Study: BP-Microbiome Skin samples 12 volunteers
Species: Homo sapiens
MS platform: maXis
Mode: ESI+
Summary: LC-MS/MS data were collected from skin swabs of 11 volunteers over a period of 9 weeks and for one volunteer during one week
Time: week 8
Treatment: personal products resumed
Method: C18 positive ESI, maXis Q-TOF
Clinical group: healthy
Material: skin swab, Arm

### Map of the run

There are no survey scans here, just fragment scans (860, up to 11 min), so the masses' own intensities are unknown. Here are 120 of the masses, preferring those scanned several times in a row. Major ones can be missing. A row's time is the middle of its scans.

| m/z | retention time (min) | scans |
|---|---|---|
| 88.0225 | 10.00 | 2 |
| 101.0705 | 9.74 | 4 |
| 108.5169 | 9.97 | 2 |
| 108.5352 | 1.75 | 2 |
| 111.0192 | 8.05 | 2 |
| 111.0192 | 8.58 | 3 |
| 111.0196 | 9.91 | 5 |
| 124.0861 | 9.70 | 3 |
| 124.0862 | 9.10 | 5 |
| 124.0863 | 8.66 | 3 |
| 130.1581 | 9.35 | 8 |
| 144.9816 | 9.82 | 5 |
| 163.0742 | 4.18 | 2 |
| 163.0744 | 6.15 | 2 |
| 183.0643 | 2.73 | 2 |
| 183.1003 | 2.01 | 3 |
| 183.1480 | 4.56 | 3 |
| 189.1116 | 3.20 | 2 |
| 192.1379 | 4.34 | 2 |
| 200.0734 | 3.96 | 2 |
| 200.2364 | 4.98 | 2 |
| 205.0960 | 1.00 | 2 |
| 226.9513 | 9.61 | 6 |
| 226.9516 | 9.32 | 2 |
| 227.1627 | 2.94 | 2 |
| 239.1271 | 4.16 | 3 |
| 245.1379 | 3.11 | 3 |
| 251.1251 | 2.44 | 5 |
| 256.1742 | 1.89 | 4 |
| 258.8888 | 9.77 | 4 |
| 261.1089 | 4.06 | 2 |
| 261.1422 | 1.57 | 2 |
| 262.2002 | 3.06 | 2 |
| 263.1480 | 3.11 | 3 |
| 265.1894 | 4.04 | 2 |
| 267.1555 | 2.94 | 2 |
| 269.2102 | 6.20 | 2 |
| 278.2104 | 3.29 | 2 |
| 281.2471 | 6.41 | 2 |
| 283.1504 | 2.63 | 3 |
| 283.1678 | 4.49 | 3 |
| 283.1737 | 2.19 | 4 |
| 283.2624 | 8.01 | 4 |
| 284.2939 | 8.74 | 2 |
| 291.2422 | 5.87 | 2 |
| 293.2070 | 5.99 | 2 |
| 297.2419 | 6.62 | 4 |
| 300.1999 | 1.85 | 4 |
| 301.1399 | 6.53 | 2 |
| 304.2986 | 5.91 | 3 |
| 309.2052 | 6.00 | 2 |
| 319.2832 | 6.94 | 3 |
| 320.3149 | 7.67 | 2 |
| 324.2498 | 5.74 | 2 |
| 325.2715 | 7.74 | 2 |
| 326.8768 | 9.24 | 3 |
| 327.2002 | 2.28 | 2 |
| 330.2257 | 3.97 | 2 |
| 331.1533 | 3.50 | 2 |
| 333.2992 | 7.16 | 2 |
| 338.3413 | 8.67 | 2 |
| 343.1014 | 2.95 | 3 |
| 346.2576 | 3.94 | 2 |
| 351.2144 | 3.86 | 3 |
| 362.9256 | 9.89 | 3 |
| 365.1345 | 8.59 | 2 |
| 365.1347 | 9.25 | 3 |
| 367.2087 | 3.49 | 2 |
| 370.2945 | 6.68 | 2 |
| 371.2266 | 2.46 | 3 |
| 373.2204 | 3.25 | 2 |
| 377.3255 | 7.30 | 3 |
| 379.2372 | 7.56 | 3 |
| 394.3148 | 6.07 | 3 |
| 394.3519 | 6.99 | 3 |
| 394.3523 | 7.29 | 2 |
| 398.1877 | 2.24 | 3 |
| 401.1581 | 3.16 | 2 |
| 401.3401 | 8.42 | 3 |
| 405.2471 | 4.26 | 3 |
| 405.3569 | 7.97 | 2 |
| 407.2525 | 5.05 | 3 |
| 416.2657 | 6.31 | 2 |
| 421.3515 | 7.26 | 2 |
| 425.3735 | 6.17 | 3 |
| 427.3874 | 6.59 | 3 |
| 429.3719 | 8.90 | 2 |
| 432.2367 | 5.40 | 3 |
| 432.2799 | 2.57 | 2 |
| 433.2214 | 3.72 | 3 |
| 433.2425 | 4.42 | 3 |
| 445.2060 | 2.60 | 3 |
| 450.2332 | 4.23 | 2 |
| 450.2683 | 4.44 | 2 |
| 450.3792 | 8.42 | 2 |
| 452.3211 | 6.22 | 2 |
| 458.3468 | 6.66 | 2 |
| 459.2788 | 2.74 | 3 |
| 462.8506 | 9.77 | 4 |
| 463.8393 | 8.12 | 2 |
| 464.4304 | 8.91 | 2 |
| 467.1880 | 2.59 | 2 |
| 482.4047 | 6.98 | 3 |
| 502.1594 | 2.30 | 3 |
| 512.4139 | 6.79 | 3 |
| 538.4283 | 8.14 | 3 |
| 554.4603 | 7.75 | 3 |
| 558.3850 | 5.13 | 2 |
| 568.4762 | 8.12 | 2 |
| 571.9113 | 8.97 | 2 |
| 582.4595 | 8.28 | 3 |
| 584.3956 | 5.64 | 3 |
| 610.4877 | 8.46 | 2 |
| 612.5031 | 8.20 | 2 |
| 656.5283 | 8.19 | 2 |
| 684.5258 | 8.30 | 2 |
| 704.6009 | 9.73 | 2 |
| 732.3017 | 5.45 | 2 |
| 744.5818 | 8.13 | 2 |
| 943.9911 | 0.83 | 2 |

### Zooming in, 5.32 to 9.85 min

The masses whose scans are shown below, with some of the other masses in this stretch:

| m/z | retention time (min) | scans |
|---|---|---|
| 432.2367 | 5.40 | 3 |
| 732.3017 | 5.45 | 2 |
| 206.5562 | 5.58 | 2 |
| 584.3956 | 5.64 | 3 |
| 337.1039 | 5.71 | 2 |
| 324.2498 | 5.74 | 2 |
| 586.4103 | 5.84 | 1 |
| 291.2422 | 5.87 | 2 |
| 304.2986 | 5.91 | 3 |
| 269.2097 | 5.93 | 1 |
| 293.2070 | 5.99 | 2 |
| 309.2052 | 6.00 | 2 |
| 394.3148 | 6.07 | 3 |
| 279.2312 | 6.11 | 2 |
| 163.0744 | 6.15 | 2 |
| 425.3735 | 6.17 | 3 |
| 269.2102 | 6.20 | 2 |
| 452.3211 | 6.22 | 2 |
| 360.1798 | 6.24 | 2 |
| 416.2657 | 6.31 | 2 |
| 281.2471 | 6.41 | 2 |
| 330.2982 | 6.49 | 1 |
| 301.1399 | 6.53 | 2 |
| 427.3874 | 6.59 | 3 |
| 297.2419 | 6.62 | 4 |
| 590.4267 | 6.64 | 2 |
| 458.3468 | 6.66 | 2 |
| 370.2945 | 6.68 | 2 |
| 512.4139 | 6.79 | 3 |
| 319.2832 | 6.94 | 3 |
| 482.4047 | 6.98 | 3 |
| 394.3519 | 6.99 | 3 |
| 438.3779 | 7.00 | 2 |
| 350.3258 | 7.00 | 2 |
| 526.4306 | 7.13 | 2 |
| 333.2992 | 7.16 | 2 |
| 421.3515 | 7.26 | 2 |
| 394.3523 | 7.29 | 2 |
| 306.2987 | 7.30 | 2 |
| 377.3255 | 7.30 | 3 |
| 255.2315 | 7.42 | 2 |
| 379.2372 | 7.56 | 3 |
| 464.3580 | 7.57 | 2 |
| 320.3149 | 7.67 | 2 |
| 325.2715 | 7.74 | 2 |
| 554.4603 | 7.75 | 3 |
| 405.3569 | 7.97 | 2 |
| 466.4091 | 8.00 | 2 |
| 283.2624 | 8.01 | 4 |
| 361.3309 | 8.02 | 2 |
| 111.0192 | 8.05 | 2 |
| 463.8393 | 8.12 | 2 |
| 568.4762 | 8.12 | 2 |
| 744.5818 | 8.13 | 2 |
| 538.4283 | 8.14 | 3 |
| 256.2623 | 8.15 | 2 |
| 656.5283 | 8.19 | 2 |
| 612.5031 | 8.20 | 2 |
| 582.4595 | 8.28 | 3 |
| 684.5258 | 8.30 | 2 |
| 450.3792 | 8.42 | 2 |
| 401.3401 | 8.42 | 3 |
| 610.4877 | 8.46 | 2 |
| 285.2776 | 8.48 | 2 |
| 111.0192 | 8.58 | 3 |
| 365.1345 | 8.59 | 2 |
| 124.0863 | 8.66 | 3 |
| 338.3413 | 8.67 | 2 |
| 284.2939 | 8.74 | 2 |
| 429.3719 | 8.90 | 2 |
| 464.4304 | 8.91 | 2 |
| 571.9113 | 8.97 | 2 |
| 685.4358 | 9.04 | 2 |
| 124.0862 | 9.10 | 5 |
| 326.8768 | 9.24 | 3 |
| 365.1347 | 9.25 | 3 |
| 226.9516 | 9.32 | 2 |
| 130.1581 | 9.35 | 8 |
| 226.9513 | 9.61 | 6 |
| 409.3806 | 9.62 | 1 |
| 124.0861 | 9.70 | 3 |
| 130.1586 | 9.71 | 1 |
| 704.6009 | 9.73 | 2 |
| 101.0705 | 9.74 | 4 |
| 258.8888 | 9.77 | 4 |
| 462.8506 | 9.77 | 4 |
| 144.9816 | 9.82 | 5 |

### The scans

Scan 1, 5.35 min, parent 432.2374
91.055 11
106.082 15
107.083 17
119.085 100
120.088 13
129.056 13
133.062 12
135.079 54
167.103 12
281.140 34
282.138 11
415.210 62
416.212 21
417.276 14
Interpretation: Ion formula C24H34NO6+; adduct and structure open.
Peak assignments:
  91.055 C7H7+
  119.085 C9H11+
  415.210 C24H31O6+

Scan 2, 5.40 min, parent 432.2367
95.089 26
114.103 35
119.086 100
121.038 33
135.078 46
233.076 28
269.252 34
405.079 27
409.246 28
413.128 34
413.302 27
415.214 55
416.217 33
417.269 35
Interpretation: Ion formula C24H34NO6+; adduct and structure open. A better scan would help confirm this. Some main peaks are unassigned, so the spectrum may be mixed.

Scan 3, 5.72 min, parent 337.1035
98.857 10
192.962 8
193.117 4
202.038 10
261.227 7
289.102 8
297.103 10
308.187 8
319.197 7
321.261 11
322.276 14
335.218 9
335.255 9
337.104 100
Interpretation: Ion formula probably C18H18NaO5+. This ion alone may not settle the call.

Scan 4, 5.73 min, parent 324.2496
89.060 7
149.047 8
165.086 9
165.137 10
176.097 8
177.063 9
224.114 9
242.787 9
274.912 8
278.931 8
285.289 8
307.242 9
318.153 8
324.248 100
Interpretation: Ion formula probably C17H35NNaO3+. This ion alone may not settle the call.

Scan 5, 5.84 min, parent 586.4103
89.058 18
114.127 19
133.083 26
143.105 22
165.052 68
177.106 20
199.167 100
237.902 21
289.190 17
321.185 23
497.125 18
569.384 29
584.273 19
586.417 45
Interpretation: Neutral losses: NH3 to 569.384. Low-mass fragments fit 114.127 C7H16N+. No formula scored well. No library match.

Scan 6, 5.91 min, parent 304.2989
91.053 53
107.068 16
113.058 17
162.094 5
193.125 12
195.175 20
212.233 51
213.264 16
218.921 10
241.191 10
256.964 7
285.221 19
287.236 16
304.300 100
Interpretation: Ion formula probably C21H38N+.

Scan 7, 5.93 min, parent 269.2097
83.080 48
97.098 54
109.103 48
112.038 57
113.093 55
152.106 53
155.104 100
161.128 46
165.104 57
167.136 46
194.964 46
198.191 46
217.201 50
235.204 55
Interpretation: Ion formula C16H29O3+; adduct and structure open. A better scan would help confirm this. Some main peaks are unassigned, so the spectrum may be mixed.

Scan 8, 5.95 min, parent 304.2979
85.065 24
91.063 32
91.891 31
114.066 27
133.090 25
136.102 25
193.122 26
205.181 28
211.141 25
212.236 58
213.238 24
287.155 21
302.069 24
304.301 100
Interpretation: Ion formula C21H38N+; adduct and structure open. A better scan would help confirm this. Some main peaks are unassigned, so the spectrum may be mixed.

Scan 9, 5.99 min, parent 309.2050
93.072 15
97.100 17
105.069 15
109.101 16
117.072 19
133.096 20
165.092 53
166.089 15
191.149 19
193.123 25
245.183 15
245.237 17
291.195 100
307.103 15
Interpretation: Ion formula probably C18H29O4+.

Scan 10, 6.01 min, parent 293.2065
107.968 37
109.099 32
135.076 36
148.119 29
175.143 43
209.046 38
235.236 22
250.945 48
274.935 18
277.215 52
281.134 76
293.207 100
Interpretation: Ion formula probably C16H30NaO3+. This ion alone may not settle the call. Some main peaks are unassigned, so the spectrum may be mixed.

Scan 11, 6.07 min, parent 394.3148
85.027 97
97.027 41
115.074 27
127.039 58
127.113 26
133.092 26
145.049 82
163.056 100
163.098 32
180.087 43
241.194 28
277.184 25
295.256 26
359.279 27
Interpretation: Ion formula probably C20H44NO6+. Some main peaks are unassigned, so the spectrum may be mixed.

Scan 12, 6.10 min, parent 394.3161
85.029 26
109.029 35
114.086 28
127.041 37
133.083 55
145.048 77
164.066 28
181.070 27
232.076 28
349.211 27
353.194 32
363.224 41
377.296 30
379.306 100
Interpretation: Ion formula probably C20H44NO6+. Some main peaks are unassigned, so the spectrum may be mixed.

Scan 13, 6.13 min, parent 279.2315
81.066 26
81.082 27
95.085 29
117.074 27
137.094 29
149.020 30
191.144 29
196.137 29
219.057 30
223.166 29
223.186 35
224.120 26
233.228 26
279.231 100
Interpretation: Ion formula C18H31O2+; adduct and structure open. A better scan would help confirm this. Some main peaks are unassigned, so the spectrum may be mixed.

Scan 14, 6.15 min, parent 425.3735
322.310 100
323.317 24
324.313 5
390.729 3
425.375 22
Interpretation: Tentatively CCCCCCCCC=CCCCCCCCC(=O)NCCC[N+](C)(C)CC(=O)[O-] or a related isomer (C25H48N2O3, [M+H]+).
Peak assignments:
  322.310 C21H40NO+
  425.375 C25H49N2O3+ precursor

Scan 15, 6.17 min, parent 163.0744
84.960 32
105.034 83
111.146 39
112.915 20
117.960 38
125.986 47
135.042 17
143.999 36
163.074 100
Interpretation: Ion formula probably C10H11O2+. A better scan would help confirm this. Some main peaks are unassigned, so the spectrum may be mixed.

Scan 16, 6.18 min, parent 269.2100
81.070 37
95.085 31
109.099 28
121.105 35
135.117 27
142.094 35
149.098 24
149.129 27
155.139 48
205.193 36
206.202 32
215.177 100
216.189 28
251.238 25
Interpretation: Ion formula probably C16H29O3+. A better scan would help confirm this.

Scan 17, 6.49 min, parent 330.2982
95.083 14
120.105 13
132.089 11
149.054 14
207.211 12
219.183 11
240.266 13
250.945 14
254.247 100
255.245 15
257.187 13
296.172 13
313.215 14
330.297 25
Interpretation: Tentative formulas, best first: C19H40NO3+, score 0.11. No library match.

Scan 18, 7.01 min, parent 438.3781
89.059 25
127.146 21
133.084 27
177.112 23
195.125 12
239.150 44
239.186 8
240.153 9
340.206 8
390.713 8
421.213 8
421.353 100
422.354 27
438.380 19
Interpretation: Likely formula C23H48O6 ([M+NH4]+, ion C23H52NO6+).
Peak assignments:
  239.150 C10H23O6+
  421.353 C23H49O6+
  438.380 C23H52NO6+ precursor
Structure candidates for C23H48O6 [M+NH4]+, most likely first:
  0.37 2-[2-[2-[2-(2-tridecoxyethoxy)ethoxy]ethoxy]ethoxy]ethanol, CCCCCCCCCCCCCOCCOCCOCCOCCOCCO
  0.03 CCCCCCCCCCC(C)COCCOCCOCCOCCOCCO (in silico)
  0.60 none of these

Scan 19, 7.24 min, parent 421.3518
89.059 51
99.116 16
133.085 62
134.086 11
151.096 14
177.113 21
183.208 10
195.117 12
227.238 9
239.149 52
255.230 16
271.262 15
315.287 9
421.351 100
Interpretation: Likely formula C23H48O6 ([M+H]+, ion C23H49O6+). Class: Organooxygen compounds.
Peak assignments:
  99.116 C7H15+
  151.096 C6H15O4+
  227.238 C15H31O+
  239.149 C10H23O6+
  271.262 C17H35O2+
  315.287 C19H39O3+
  421.351 C23H49O6+ precursor

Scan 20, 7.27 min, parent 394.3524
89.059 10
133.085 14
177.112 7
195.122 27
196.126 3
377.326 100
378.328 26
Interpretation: Likely formula C21H44O5 ([M+NH4]+, ion C21H48NO5+).
Peak assignments:
  195.122 C8H19O5+
  377.326 C21H45O5+
Structure candidates for C21H44O5 [M+NH4]+, most likely first:
  0.26 2-[2-[2-(2-tridecoxyethoxy)ethoxy]ethoxy]ethanol, CCCCCCCCCCCCCOCCOCCOCCOCCO
  0.03 2-[2-[2-[2-(11-methyldodecoxy)ethoxy]ethoxy]ethoxy]ethanol, CC(C)CCCCCCCCCCOCCOCCOCCOCCO
  0.71 none of these

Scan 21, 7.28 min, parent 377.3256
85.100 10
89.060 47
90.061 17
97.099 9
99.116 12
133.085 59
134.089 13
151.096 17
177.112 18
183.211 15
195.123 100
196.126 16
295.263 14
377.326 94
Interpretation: Appears at about the same time as scan 20, and the two masses fit one molecule, C21H44O5, as [M+NH4]+ there and [M+H]+ here. So this ion is probably C21H45O5+.
Peak assignments:
  99.116 C7H15+
  151.096 C6H15O4+
  183.211 C13H27+
  195.123 C8H19O5+
  295.263 C19H35O2+
  377.326 C21H45O5+ precursor
Structure candidates for C21H44O5 [M+H]+, most likely first:
  0.43 2-[2-[2-(2-tridecoxyethoxy)ethoxy]ethoxy]ethanol, CCCCCCCCCCCCCOCCOCCOCCOCCO
  0.05 2-[2-[2-[2-(11-methyldodecoxy)ethoxy]ethoxy]ethoxy]ethanol, CC(C)CCCCCCCCCCOCCOCCOCCOCCO
  0.52 none of these

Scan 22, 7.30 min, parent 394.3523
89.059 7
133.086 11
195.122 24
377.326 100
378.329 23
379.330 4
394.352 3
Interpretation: Likely formula C21H44O5 ([M+NH4]+, ion C21H48NO5+). Class: Organooxygen compounds.
Peak assignments:
  195.122 C8H19O5+
  377.326 C21H45O5+
  394.352 C21H48NO5+ precursor
Structure candidates for C21H44O5 [M+NH4]+, most likely first:
  0.25 2-[2-[2-(2-tridecoxyethoxy)ethoxy]ethoxy]ethanol, CCCCCCCCCCCCCOCCOCCOCCOCCO
  0.03 2-[2-[2-[2-(11-methyldodecoxy)ethoxy]ethoxy]ethoxy]ethanol, CC(C)CCCCCCCCCCOCCOCCOCCOCCO
  0.72 none of these

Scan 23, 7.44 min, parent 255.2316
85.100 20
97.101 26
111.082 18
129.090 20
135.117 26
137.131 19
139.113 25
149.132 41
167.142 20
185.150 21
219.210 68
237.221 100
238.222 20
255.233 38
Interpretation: Ion formula C16H31O2+; adduct and structure open.
Peak assignments:
  85.100 C6H13+
  97.101 C7H13+
  111.082 C7H11O+
  129.090 C7H13O2+
  135.117 C10H15+
  139.113 C9H15O+
  167.142 C11H19O+
  219.210 C16H27+
  237.221 C16H29O+
  255.233 C16H31O2+ precursor

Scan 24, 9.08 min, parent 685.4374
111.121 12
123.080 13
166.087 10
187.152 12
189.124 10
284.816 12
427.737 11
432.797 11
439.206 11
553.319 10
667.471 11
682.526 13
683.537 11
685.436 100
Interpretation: Ion formula C42H63NaO4P+; adduct and structure open. This ion alone may not settle the call.

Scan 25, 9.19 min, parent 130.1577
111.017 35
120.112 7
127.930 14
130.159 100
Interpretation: Ion formula probably C8H20N+. A better scan would help confirm this.

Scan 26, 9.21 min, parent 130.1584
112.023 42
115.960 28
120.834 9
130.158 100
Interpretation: Ion formula probably C8H20N+.

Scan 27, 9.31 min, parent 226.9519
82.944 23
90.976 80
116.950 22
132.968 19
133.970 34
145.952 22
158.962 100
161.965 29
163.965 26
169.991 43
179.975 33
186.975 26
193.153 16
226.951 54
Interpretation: Reads as salt cluster ion. A better scan would help confirm this.

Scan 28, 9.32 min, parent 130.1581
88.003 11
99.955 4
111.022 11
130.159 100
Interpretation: Ion formula probably C8H20N+. A better scan would help confirm this.

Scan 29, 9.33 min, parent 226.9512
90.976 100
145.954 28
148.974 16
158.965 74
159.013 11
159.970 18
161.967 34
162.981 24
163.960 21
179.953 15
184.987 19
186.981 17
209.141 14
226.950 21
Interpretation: Reads as salt cluster ion. A better scan would help confirm this.

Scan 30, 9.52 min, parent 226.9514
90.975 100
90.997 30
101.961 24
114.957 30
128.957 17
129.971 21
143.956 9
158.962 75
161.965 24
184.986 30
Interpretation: Reads as salt cluster ion. A better scan would help confirm this.

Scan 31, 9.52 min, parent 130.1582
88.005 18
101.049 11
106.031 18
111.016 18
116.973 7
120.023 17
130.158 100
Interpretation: Ion formula probably C8H20N+. A better scan would help confirm this.

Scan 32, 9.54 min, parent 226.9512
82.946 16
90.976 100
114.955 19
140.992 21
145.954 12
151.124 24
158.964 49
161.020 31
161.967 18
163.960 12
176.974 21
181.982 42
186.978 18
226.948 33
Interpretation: Reads as salt cluster ion. A better scan would help confirm this.

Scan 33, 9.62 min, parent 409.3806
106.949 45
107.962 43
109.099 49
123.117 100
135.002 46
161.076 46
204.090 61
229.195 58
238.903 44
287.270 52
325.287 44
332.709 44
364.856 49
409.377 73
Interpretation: Low-mass fragments fit 123.117 C9H15+. Tentative formulas, best first: C25H49N2O2+, score 0.09. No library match.

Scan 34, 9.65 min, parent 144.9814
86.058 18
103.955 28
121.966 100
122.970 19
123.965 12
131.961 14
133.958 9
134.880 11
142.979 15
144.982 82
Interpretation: Reads as inorganic or metal-containing ion.

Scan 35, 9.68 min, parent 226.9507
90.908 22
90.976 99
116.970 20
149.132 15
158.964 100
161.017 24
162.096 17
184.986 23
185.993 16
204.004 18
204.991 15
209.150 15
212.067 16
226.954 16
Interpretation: Reads as salt cluster ion. A better scan would help confirm this.

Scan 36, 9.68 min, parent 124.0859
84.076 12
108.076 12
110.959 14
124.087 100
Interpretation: Ion formula probably C6H10N3+. A better scan would help confirm this.

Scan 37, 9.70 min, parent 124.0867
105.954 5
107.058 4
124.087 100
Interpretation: Ion formula C6H10N3+; adduct and structure open. A better scan would help confirm this.

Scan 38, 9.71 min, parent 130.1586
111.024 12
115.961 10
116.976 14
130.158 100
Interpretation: Ion formula probably C8H20N+.

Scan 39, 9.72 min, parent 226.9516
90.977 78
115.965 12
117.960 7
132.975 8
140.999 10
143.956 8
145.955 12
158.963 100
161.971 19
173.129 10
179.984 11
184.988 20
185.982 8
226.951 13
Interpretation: Reads as salt cluster ion.

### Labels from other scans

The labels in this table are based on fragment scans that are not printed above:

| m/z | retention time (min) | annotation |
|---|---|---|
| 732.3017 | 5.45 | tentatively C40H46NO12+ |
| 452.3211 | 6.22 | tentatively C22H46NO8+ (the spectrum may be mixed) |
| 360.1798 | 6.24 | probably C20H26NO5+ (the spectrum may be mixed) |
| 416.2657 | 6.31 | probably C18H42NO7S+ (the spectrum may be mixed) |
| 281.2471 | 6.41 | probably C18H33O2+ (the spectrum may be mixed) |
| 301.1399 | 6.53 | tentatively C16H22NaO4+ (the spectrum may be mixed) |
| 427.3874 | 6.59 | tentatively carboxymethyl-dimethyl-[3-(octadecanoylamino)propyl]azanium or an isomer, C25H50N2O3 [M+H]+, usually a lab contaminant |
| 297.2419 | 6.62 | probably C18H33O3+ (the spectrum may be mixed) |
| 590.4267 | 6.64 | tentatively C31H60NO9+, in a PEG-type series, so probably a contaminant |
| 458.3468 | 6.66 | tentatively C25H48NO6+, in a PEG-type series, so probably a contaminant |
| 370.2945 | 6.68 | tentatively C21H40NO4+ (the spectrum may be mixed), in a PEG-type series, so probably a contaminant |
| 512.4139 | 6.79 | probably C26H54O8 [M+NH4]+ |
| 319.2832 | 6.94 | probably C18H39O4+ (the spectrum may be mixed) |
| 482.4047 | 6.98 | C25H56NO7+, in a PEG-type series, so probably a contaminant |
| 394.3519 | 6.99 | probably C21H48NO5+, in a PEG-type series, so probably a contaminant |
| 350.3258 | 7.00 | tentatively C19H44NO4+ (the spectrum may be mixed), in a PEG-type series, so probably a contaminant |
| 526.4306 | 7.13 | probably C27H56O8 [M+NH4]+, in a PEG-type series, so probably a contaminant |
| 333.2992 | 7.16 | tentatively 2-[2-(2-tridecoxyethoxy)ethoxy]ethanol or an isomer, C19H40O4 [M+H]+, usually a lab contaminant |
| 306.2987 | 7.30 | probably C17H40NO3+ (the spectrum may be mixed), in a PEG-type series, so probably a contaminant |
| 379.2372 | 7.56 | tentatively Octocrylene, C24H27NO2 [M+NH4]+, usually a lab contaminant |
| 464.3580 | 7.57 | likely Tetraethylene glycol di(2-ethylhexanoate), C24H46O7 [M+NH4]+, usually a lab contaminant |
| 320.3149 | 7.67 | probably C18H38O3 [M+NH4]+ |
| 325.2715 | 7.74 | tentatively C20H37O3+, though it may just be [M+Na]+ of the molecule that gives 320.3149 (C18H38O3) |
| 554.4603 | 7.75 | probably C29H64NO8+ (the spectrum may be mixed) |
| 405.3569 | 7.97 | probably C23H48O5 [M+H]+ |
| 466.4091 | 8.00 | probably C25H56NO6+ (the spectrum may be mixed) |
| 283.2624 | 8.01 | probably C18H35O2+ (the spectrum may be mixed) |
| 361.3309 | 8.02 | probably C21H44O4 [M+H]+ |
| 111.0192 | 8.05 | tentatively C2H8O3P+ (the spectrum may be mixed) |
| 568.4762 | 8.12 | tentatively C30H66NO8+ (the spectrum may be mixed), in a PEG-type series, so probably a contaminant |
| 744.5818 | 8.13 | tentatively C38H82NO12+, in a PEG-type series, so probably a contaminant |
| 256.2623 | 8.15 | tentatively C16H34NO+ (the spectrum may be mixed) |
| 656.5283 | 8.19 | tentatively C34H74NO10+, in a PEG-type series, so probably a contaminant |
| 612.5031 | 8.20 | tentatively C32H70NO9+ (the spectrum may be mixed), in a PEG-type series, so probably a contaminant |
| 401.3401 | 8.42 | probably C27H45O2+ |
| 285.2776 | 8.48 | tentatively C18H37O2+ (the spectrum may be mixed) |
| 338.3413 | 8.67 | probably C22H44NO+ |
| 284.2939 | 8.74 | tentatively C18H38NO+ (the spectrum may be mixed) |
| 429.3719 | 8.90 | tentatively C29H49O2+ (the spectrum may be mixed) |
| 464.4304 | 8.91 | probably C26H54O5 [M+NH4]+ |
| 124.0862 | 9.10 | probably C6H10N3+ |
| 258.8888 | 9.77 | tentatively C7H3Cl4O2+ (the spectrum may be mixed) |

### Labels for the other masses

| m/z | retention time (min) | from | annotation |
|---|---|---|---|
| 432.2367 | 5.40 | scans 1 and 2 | C24H34NO6+ |
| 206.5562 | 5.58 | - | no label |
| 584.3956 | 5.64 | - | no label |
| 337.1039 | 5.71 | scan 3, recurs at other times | tentatively C18H18NaO5+ (perhaps background, or a peak's tail) |
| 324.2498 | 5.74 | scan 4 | tentatively C17H35NNaO3+ |
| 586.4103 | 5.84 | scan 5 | no label |
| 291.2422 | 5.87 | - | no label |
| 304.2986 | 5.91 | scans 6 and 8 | tentatively C21H38N+ |
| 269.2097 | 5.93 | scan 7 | probably C16H29O3+ (the spectrum may be mixed) |
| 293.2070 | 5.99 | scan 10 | tentatively C16H30NaO3+ (the spectrum may be mixed) |
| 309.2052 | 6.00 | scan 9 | tentatively C18H29O4+ |
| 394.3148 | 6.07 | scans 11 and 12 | tentatively C20H44NO6+ (the spectrum may be mixed) |
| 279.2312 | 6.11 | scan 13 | probably C18H31O2+ (the spectrum may be mixed) |
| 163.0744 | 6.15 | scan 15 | tentatively C10H11O2+ (the spectrum may be mixed) |
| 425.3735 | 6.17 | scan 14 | tentatively CCCCCCCCC=CCCCCCCCC(=O)NCCC[N+](C)(C)CC(=O)[O-] or an isomer, C25H48N2O3 [M+H]+, usually a lab contaminant |
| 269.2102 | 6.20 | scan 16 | tentatively C16H29O3+ |
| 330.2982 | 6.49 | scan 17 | no label |
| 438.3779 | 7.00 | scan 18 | probably C23H48O6 [M+NH4]+, in a PEG-type series, so probably a contaminant |
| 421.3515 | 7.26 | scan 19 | probably C23H48O6 [M+H]+, in a PEG-type series, so probably a contaminant |
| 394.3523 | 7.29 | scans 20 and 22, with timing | probably [M+NH4]+ of the molecule that gives 377.3255 (C21H44O5), in a PEG-type series, so probably a contaminant |
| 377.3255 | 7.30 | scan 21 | probably C21H44O5 [M+H]+, in a PEG-type series, so probably a contaminant |
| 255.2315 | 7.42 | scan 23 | C16H31O2+ |
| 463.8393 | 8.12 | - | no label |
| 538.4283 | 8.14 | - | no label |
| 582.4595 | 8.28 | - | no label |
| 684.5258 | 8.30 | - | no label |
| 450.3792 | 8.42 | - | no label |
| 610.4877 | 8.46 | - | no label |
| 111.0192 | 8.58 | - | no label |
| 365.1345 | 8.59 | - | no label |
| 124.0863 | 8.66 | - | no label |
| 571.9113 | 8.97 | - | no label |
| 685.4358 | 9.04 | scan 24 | probably C42H63NaO4P+ |
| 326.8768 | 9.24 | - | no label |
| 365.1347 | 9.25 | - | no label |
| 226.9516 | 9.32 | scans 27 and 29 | probably a salt cluster ion |
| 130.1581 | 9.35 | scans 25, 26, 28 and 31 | tentatively C8H20N+ |
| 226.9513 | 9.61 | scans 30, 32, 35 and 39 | probably a salt cluster ion |
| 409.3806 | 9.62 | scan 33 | no label |
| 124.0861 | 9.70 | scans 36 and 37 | tentatively C6H10N3+ |
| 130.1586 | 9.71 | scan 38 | tentatively C8H20N+ |
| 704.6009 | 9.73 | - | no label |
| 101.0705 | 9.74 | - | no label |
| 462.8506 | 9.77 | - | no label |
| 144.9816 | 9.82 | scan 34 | probably an inorganic or metal-containing ion |

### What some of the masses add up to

- At 7.30 min, 2 masses probably come from one molecule, C21H44O5, in a PEG-type series, so probably a contaminant: 377.3255 [M+H]+ and 394.3523 [M+NH4]+.